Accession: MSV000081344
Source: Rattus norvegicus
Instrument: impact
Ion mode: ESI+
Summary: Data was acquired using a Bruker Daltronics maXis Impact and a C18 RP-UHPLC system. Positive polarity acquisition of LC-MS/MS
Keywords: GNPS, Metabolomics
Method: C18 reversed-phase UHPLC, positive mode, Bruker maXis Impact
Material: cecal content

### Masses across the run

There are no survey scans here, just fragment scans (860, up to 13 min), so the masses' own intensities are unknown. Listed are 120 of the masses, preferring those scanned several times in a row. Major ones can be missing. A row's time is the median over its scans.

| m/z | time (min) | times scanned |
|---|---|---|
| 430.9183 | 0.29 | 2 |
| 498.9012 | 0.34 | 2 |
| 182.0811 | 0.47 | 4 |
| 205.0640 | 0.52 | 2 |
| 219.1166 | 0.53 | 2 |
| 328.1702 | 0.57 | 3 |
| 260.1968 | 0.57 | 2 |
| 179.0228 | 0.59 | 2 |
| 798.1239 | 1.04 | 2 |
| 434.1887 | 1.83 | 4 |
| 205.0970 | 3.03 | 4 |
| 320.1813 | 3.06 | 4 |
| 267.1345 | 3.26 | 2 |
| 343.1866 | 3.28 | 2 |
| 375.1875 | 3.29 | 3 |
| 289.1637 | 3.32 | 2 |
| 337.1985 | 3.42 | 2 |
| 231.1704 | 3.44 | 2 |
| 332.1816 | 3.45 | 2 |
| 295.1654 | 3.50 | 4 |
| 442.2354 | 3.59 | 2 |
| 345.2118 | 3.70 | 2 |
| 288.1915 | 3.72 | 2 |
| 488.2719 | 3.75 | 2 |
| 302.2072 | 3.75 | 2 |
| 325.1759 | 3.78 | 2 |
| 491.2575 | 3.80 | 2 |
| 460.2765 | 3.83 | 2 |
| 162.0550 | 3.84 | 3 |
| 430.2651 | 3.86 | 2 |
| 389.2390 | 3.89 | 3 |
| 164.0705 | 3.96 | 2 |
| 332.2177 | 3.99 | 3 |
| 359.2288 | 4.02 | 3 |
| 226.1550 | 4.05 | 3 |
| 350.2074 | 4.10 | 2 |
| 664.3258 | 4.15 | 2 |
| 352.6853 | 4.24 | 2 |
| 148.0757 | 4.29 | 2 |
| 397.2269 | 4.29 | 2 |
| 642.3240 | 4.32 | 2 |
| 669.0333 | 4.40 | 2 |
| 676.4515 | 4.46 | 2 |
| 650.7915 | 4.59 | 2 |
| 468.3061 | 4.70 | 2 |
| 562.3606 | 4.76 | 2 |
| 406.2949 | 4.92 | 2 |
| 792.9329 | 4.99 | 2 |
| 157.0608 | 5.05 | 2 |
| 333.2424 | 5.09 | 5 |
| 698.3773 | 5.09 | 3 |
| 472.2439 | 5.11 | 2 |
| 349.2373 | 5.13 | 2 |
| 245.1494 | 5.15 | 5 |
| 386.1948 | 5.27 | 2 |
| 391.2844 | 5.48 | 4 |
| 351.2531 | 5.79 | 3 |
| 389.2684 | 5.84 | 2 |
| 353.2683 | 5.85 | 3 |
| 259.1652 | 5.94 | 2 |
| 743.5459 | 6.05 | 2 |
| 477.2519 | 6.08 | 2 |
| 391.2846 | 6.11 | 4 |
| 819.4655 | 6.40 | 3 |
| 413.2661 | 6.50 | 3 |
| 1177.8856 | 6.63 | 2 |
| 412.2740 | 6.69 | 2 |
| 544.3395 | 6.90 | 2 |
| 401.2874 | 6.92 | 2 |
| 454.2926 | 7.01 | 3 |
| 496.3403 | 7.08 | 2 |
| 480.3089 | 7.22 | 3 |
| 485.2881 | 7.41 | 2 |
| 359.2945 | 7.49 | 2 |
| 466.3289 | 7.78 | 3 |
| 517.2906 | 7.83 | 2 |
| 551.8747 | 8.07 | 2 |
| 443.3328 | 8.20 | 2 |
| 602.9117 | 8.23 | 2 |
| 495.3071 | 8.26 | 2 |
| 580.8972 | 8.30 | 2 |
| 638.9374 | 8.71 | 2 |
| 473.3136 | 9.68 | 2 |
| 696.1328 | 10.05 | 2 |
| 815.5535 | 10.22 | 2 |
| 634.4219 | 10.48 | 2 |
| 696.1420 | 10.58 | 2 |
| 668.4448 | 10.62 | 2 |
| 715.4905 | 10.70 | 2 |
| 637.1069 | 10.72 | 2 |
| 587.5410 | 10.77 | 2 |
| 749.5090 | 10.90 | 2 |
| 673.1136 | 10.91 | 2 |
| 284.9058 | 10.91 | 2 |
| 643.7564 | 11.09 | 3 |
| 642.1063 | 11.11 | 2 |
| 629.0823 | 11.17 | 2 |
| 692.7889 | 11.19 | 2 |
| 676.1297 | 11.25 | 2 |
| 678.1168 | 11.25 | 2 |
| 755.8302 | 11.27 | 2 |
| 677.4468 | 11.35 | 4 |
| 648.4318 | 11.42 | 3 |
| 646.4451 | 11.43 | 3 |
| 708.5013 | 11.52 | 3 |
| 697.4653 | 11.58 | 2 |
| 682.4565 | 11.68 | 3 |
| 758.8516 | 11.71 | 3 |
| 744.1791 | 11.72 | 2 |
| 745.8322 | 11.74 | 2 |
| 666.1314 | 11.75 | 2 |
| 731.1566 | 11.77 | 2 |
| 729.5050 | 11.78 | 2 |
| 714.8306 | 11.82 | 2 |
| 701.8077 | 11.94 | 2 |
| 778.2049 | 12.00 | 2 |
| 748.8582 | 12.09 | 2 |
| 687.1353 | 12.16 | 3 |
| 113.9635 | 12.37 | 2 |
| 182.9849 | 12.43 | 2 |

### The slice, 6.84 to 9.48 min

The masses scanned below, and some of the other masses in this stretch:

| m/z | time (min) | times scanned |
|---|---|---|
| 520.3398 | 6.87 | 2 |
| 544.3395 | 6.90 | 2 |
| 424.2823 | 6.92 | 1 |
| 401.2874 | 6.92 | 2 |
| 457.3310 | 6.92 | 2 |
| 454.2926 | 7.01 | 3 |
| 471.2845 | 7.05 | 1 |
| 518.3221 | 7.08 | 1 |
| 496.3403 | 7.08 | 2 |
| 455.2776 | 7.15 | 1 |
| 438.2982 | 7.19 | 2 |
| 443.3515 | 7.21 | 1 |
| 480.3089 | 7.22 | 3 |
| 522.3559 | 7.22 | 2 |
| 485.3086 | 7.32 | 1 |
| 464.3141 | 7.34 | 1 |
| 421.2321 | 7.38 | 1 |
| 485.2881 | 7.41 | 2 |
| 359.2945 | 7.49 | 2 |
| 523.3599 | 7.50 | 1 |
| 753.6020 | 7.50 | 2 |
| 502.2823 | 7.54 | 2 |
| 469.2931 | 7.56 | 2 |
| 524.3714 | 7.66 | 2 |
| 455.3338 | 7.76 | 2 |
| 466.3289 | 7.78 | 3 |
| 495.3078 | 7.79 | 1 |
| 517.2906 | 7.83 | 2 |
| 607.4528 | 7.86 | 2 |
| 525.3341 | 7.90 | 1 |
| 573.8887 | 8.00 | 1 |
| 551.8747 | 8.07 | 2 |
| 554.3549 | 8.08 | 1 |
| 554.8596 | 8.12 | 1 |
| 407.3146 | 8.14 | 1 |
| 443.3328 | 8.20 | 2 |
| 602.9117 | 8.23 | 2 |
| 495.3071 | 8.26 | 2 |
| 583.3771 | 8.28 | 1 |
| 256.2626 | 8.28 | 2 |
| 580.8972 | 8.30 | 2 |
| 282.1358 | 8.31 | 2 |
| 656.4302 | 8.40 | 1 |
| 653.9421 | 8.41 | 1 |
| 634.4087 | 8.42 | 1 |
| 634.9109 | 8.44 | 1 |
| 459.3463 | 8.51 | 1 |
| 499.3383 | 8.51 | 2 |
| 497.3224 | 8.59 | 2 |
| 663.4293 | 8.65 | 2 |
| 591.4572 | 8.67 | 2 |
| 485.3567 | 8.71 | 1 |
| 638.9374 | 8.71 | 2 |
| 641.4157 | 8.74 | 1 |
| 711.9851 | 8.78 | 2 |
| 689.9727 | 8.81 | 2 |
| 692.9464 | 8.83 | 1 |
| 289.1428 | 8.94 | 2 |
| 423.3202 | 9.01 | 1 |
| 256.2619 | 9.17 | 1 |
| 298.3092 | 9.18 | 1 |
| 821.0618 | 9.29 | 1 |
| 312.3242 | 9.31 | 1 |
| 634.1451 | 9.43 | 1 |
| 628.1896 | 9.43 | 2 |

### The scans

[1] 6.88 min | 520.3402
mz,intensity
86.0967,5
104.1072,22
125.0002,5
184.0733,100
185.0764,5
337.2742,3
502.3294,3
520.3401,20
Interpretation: Lipid: LPC 18:2 (C26H50NO7P, [M+H]+).
Peaks:
520.3401 C26H51NO7P+ (precursor)
184.0733 C5H15NO4P+
125.0002 C2H6O4P+
104.1072 C5H14NO+
86.0967 C5H12N+

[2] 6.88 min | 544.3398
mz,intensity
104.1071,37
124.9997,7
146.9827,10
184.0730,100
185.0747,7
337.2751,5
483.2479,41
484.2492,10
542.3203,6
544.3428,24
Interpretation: Likely the lipid LPC 20:4 (C28H50NO7P, [M+H]+).
Peaks:
544.3428 C28H51NO7P+ (precursor)
184.0730 C5H15NO4P+
124.9997 C2H6O4P+
104.1071 C5H14NO+

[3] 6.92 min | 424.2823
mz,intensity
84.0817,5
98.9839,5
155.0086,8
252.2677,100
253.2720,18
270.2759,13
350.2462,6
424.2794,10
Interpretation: Likely the lipid LPE O-15:1 (C20H42NO6P, [M+H]+).
Peaks:
424.2794 C20H43NO6P+ (precursor)
350.2462 C17H37NO4P+
252.2677 C17H34N+
98.9839 H4O4P+
84.0817 C5H10N+

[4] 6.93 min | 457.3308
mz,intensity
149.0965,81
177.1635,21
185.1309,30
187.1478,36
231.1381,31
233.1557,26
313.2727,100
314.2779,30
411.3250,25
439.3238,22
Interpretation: The ion is C29H45O4+.
Peaks:
411.3250 C28H43O2+
313.2727 C19H37O3+
231.1381 C15H19O2+
187.1478 C14H19+
177.1635 C13H21+
149.0965 C10H13O+

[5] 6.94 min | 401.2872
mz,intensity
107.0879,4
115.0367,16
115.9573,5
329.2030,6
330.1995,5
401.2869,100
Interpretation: Ion formula probably C20H42NaO6+. This scan alone may not settle the call.

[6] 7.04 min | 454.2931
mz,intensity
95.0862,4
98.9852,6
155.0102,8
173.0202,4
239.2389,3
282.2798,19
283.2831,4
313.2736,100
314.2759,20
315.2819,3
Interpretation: lysophosphatidylethanolamine; LPE 16:0; C21H44NO7P; [M+H]+.
Peaks:
313.2736 C19H37O3+
282.2798 C18H36NO+
173.0202 C3H10O6P+
155.0102 C3H8O5P+
95.0862 C7H11+

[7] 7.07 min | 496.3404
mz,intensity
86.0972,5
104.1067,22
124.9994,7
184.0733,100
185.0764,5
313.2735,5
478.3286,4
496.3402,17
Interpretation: Lipid: LPC 16:0 (C24H50NO7P, [M+H]+).
Peaks:
496.3402 C24H51NO7P+ (precursor)
478.3286 C24H49NO6P+
313.2735 C19H37O3+
184.0733 C5H15NO4P+
124.9994 C2H6O4P+
104.1067 C5H14NO+
86.0972 C5H12N+

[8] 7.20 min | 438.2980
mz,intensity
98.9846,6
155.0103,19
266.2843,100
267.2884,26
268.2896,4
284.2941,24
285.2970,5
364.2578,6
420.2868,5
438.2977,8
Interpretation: Tentative: LPE O-16:1 (C21H44NO6P, [M+H]+).
Peaks:
438.2977 C21H45NO6P+ (precursor)
420.2868 C21H43NO5P+
284.2941 C18H38NO+
266.2843 C18H36N+
155.0103 C3H8O5P+
98.9846 H4O4P+

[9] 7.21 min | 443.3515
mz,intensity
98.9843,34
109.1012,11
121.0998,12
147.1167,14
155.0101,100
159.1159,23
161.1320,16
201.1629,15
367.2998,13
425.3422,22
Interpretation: The ion is C29H47O3+. This scan alone may not settle the call. Much of the strong signal is not assigned to this ion.

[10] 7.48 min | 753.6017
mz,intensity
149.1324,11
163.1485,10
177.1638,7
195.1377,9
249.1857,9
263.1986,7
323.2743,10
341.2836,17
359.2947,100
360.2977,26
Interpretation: The ion is C48H81O6+. Class: Steroids and steroid derivatives.
Peaks:
359.2947 C24H39O2+
341.2836 C24H37O+
323.2743 C24H35+
249.1857 C16H25O2+
195.1377 C12H19O2+
177.1638 C13H21+
163.1485 C12H19+
149.1324 C11H17+

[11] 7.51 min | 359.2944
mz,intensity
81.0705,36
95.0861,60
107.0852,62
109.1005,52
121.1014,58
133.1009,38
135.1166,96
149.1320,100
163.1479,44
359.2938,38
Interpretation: [M+H-H2O]+ of C24H40O3; best candidate, uncertain: Lithocholic acid, CC(CCC(=O)O)C1CCC2C3CCC4CC(O)CCC4(C)C3CCC12C. Class: Steroids and steroid derivatives.
Peaks:
359.2938 C24H39O2+ (precursor)
163.1479 C12H19+
149.1320 C11H17+
135.1166 C10H15+
133.1009 C10H13+
121.1014 C9H13+
109.1005 C8H13+
107.0852 C8H11+
95.0861 C7H11+
81.0705 C6H9+
Candidates for C24H40O3 [M+H-H2O]+, with the chance of each:
Lithocholic acid, CC(CCC(=O)O)C1CCC2C3CCC4CC(O)CCC4(C)C3CCC12C 60%
CC(CCC(=O)O)C1CCC2C3CCC4CCCC(O)C4(C)C3CCC12C 4%
7alpha-Hydroxy-5beta-cholan-24-oic Acid, CC(CCC(=O)O)C1CCC2C3C(O)CC4CCCCC4(C)C3CCC12C 3%
something else 33%

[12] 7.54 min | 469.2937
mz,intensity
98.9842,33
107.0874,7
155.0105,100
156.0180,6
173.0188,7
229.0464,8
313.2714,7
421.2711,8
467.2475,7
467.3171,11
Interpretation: Tentatively the lipid LPG O-16:1 (C22H45O8P, [M+H]+).
Peaks:
421.2711 C21H42O6P+
229.0464 C6H14O7P+
155.0105 C3H8O5P+
98.9842 H4O4P+

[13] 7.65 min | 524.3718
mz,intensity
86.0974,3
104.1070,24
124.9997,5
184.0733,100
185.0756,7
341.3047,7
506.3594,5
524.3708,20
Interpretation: lysophosphatidylcholine; LPC 18:0; C26H54NO7P; [M+H]+.
Peaks:
524.3708 C26H55NO7P+ (precursor)
506.3594 C26H53NO6P+
341.3047 C21H41O3+
184.0733 C5H15NO4P+
124.9997 C2H6O4P+
104.1070 C5H14NO+

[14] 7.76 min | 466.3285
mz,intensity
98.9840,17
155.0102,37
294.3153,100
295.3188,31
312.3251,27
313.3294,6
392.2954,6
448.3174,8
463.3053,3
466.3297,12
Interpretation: C23H49NO6P+; most likely C23H48NO6P as [M+H]+. No structure assigned.
Peaks:
466.3297 C23H49NO6P+ (precursor)
448.3174 C23H47NO5P+
312.3251 C20H42NO+
294.3153 C20H40N+
155.0102 C3H8O5P+
98.9840 H4O4P+
Candidates for C23H48NO6P [M+H]+, with the chance of each:
CCCCCCCCC=CCCCCCCCCNCCOP(=O)(O)OCC(O)CO (in silico) 9%
something else 91%

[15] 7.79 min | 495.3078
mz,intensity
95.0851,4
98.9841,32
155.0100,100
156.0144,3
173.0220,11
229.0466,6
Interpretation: C24H48O8P+; most likely C24H47O8P as [M+H]+. No structure assigned.
Peaks:
229.0466 C6H14O7P+
155.0100 C3H8O5P+
98.9841 H4O4P+
95.0851 C7H11+

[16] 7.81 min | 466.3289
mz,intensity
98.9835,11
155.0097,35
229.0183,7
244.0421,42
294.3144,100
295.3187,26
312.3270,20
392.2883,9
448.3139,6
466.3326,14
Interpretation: The ion is C23H49NO6P+.

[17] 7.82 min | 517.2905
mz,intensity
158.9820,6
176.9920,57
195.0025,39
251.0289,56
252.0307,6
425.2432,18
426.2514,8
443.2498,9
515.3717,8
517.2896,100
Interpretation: Elutes with scan 15, and the two masses fit one molecule, C24H47O8P, as [M+H]+ there and [M+Na]+ here. Tentatively the lipid LPG O-18:2 (C24H47O8P, [M+Na]+).
Peaks:
517.2896 C24H47NaO8P+ (precursor)
425.2432 C21H39NaO5P+
251.0289 C6H13NaO7P+
195.0025 C3H9NaO6P+
176.9920 C3H7NaO5P+
158.9820 C3H5NaO4P+

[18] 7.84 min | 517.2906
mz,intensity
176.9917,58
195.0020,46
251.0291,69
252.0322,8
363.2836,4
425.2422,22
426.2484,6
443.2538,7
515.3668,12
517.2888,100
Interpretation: Comes out with scan 15, and together they fit one molecule, C24H47O8P, as [M+H]+ there and [M+Na]+ here. Tentatively the lipid LPG O-18:2 (C24H47O8P, [M+Na]+).
Peaks:
517.2888 C24H47NaO8P+ (precursor)
443.2538 C21H41NaO6P+
425.2422 C21H39NaO5P+
251.0291 C6H13NaO7P+
195.0020 C3H9NaO6P+
176.9917 C3H7NaO5P+

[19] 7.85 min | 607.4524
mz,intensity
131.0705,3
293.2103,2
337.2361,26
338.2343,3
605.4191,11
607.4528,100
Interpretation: Ion formula probably C34H64NaO7+.
Peaks:
607.4528 C34H64NaO7+ (precursor)
293.2103 C18H29O3+
131.0705 C6H11O3+

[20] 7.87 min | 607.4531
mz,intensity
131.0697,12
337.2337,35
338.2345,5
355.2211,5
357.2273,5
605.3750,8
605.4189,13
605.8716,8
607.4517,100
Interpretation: Ion formula probably C34H64NaO7+.
Peaks:
607.4517 C34H64NaO7+ (precursor)
357.2273 C19H33O6+
337.2337 C18H34NaO4+
131.0697 C6H11O3+

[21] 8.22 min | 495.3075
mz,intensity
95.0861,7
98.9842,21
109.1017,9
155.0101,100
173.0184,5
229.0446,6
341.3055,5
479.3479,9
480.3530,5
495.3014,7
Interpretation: C24H48O8P+; most likely C24H47O8P as [M+H]+. No structure assigned. Class: Glycerophospholipids.
Peaks:
341.3055 C21H41O3+
155.0101 C3H8O5P+
109.1017 C8H13+
98.9842 H4O4P+
95.0861 C7H11+

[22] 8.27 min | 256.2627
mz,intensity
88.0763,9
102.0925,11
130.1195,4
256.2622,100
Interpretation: The ion is C16H34NO+. This scan alone may not settle the call.

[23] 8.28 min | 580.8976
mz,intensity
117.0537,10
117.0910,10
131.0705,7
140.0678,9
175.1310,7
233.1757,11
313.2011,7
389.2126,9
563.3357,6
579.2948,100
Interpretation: Low-mass fragments fit 131.0705 C6H11O3+, 117.0910 C6H13O2+. No confident formula. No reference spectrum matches.

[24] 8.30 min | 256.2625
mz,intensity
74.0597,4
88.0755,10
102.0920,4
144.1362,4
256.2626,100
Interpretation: C16H34NO+; most likely C16H33NO as [M+H]+. No structure assigned. This scan alone may not settle the call.
Peaks:
256.2626 C16H34NO+ (precursor)
102.0920 C5H12NO+
88.0755 C4H10NO+
74.0597 C3H8NO+
Candidates for C16H33NO [M+H]+, with the chance of each:
N-dodecylbutanamide, CCCCCCCCCCCCNC(=O)CCC 10%
Palmitamide, CCCCCCCCCCCCCCCC(N)=O 7%
N-tetradecylacetamide, CCCCCCCCCCCCCCNC(C)=O 5%
something else 78%

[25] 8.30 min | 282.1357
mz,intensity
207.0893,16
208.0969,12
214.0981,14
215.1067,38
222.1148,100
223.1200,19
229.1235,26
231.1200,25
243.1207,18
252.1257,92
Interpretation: Mass differences fit CH2O to 252.1257, C2H4O2 to 222.1148. No confident formula. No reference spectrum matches.

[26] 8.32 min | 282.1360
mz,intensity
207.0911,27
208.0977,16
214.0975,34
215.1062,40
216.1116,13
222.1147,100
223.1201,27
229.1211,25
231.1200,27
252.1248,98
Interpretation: Mass differences fit CH2O to 252.1248, C2H4O2 to 222.1147. No confident formula. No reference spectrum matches.

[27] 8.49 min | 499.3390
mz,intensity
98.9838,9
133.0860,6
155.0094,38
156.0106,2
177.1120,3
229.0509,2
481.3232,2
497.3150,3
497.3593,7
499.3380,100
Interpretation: C29H48NaO5+; most likely C29H48O5 as [M+Na]+. No structure assigned. This scan alone may not settle the call.

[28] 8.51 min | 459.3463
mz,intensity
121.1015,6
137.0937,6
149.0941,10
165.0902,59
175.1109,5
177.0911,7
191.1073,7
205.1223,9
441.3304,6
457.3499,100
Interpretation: Ion formula probably C29H47O4+. This scan alone may not settle the call. Much of the strong signal is not assigned to this ion.

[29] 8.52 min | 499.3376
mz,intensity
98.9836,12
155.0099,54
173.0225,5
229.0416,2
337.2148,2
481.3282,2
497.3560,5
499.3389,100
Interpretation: Tentatively the lipid LPG O-18:0 (C24H51O8P, [M+H]+).
Peaks:
499.3389 C24H52O8P+ (precursor)
481.3282 C24H50O7P+
155.0099 C3H8O5P+
98.9836 H4O4P+

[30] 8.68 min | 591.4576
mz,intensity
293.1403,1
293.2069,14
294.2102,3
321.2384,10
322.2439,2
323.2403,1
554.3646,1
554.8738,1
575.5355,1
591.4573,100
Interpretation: Ion formula probably C34H64NaO6+. This scan alone may not settle the call.

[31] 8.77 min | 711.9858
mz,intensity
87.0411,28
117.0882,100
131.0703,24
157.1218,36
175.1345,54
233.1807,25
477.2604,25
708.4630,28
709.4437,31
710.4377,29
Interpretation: Low-mass fragments fit 157.1218 C9H17O2+, 131.0703 C6H11O3+. No confident formula. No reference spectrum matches.

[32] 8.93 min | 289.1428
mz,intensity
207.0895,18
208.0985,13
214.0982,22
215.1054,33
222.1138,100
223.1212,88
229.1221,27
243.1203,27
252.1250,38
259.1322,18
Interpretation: Mass differences fit CH2O to 259.1322, C2H4O2 to 229.1221. No confident formula. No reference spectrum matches.

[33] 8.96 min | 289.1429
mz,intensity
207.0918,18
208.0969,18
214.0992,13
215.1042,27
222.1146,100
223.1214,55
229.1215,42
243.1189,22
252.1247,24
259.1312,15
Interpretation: Mass differences fit CH2O to 259.1312, C2H4O2 to 229.1215. No confident formula. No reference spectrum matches.

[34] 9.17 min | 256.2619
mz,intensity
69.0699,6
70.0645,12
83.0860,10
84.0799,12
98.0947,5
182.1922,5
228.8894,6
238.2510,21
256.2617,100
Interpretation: Mass differences fit H2O to 238.2510. Low-mass fragments fit 70.0645 C4H8N+, 69.0699 C5H9+. Possible markers: 70.0645 (proline immonium). No confident formula. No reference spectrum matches.

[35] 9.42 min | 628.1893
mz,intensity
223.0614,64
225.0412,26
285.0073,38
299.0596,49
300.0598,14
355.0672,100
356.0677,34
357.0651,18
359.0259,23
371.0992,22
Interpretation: Reads as siloxane background ion.

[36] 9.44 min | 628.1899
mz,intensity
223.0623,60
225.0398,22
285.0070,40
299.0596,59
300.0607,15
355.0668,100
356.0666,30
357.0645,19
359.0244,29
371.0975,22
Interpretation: Reads as siloxane background ion.

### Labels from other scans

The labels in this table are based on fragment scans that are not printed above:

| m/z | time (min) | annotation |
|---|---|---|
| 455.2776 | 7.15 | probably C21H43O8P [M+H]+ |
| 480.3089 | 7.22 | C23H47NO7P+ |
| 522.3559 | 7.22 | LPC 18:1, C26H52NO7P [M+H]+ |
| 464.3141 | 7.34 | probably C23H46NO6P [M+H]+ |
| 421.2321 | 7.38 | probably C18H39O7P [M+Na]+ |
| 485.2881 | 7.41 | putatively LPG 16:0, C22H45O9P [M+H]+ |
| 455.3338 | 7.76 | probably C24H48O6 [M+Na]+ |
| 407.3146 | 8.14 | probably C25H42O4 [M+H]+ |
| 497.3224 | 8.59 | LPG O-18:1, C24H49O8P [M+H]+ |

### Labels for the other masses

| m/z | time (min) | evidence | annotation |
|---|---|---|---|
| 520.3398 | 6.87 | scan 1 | LPC 18:2, C26H50NO7P [M+H]+ |
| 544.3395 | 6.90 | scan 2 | likely LPC 20:4, C28H50NO7P [M+H]+ |
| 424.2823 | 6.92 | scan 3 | likely LPE O-15:1, C20H42NO6P [M+H]+ |
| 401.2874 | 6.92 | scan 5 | tentatively C20H42NaO6+ |
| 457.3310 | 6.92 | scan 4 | C29H45O4+ |
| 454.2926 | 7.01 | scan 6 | LPE 16:0, C21H44NO7P [M+H]+ |
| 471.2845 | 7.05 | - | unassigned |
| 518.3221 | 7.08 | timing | probably [M+Na]+ of the molecule that gives 496.3403 (LPC 16:0) |
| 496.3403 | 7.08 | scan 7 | LPC 16:0, C24H50NO7P [M+H]+ |
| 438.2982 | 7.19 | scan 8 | tentatively LPE O-16:1 or an isomer, C21H44NO6P [M+H]+ |
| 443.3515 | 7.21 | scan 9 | probably C29H47O3+ (the spectrum may be mixed) |
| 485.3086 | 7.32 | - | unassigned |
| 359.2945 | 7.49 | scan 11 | tentatively Lithocholic acid, C24H40O3 [M+H-H2O]+ |
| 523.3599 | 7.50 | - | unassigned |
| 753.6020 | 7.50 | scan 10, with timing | probably [2M+H]+ of the molecule that gives 359.2945 (tentatively Lithocholic acid) |
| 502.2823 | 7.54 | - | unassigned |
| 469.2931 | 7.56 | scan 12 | tentatively LPG O-16:1, C22H45O8P [M+H]+ |
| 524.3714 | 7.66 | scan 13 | LPC 18:0, C26H54NO7P [M+H]+ |
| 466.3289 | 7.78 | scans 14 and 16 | probably C23H48NO6P [M+H]+ |
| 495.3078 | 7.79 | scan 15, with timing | probably [M+H]+ of the molecule that gives 517.2906 (tentatively LPG O-18:2) |
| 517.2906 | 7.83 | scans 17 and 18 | tentatively LPG O-18:2, C24H47O8P [M+Na]+ |
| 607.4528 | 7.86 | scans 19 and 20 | tentatively C34H64NaO7+ |
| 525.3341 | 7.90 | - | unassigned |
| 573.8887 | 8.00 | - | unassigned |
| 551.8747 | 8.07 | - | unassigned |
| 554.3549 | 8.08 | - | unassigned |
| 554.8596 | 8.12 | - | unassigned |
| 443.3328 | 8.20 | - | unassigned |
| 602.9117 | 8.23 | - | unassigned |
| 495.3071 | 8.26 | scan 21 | probably C24H47O8P [M+H]+ |
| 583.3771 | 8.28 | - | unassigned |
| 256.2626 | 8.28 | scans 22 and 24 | probably C16H33NO [M+H]+ |
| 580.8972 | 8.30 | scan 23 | unassigned |
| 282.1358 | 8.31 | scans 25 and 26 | unassigned |
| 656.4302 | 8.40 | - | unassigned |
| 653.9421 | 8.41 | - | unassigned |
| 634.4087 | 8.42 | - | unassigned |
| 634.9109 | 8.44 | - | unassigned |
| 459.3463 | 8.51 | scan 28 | tentatively C29H47O4+ (the spectrum may be mixed) |
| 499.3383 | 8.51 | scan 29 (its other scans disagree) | tentatively LPG O-18:0, C24H51O8P [M+H]+ |
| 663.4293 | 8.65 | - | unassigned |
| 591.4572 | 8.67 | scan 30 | tentatively C34H64NaO6+ |
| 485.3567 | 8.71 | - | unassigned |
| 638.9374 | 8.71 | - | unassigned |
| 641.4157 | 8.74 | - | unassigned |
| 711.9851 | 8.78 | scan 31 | unassigned |
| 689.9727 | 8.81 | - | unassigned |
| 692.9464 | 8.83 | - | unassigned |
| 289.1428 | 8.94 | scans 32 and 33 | unassigned |
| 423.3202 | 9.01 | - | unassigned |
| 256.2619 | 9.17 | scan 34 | unassigned |
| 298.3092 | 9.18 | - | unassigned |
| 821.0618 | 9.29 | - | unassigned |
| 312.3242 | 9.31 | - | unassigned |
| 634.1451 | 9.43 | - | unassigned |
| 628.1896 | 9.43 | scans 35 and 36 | probably a siloxane background ion |

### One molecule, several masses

- At 7.08 min, 2 masses probably come from one molecule, LPC 16:0 (C24H50NO7P): 496.3403 [M+H]+ and 518.3221 [M+Na]+.
- At 7.49 min, 2 masses probably come from one molecule, tentatively Lithocholic acid (C24H40O3): 359.2945 [M+H-H2O]+ and 753.6020 [2M+H]+.
- At 7.83 min, 2 masses probably come from one molecule, tentatively LPG O-18:2 (C24H47O8P): 517.2906 [M+Na]+ and 495.3078 [M+H]+.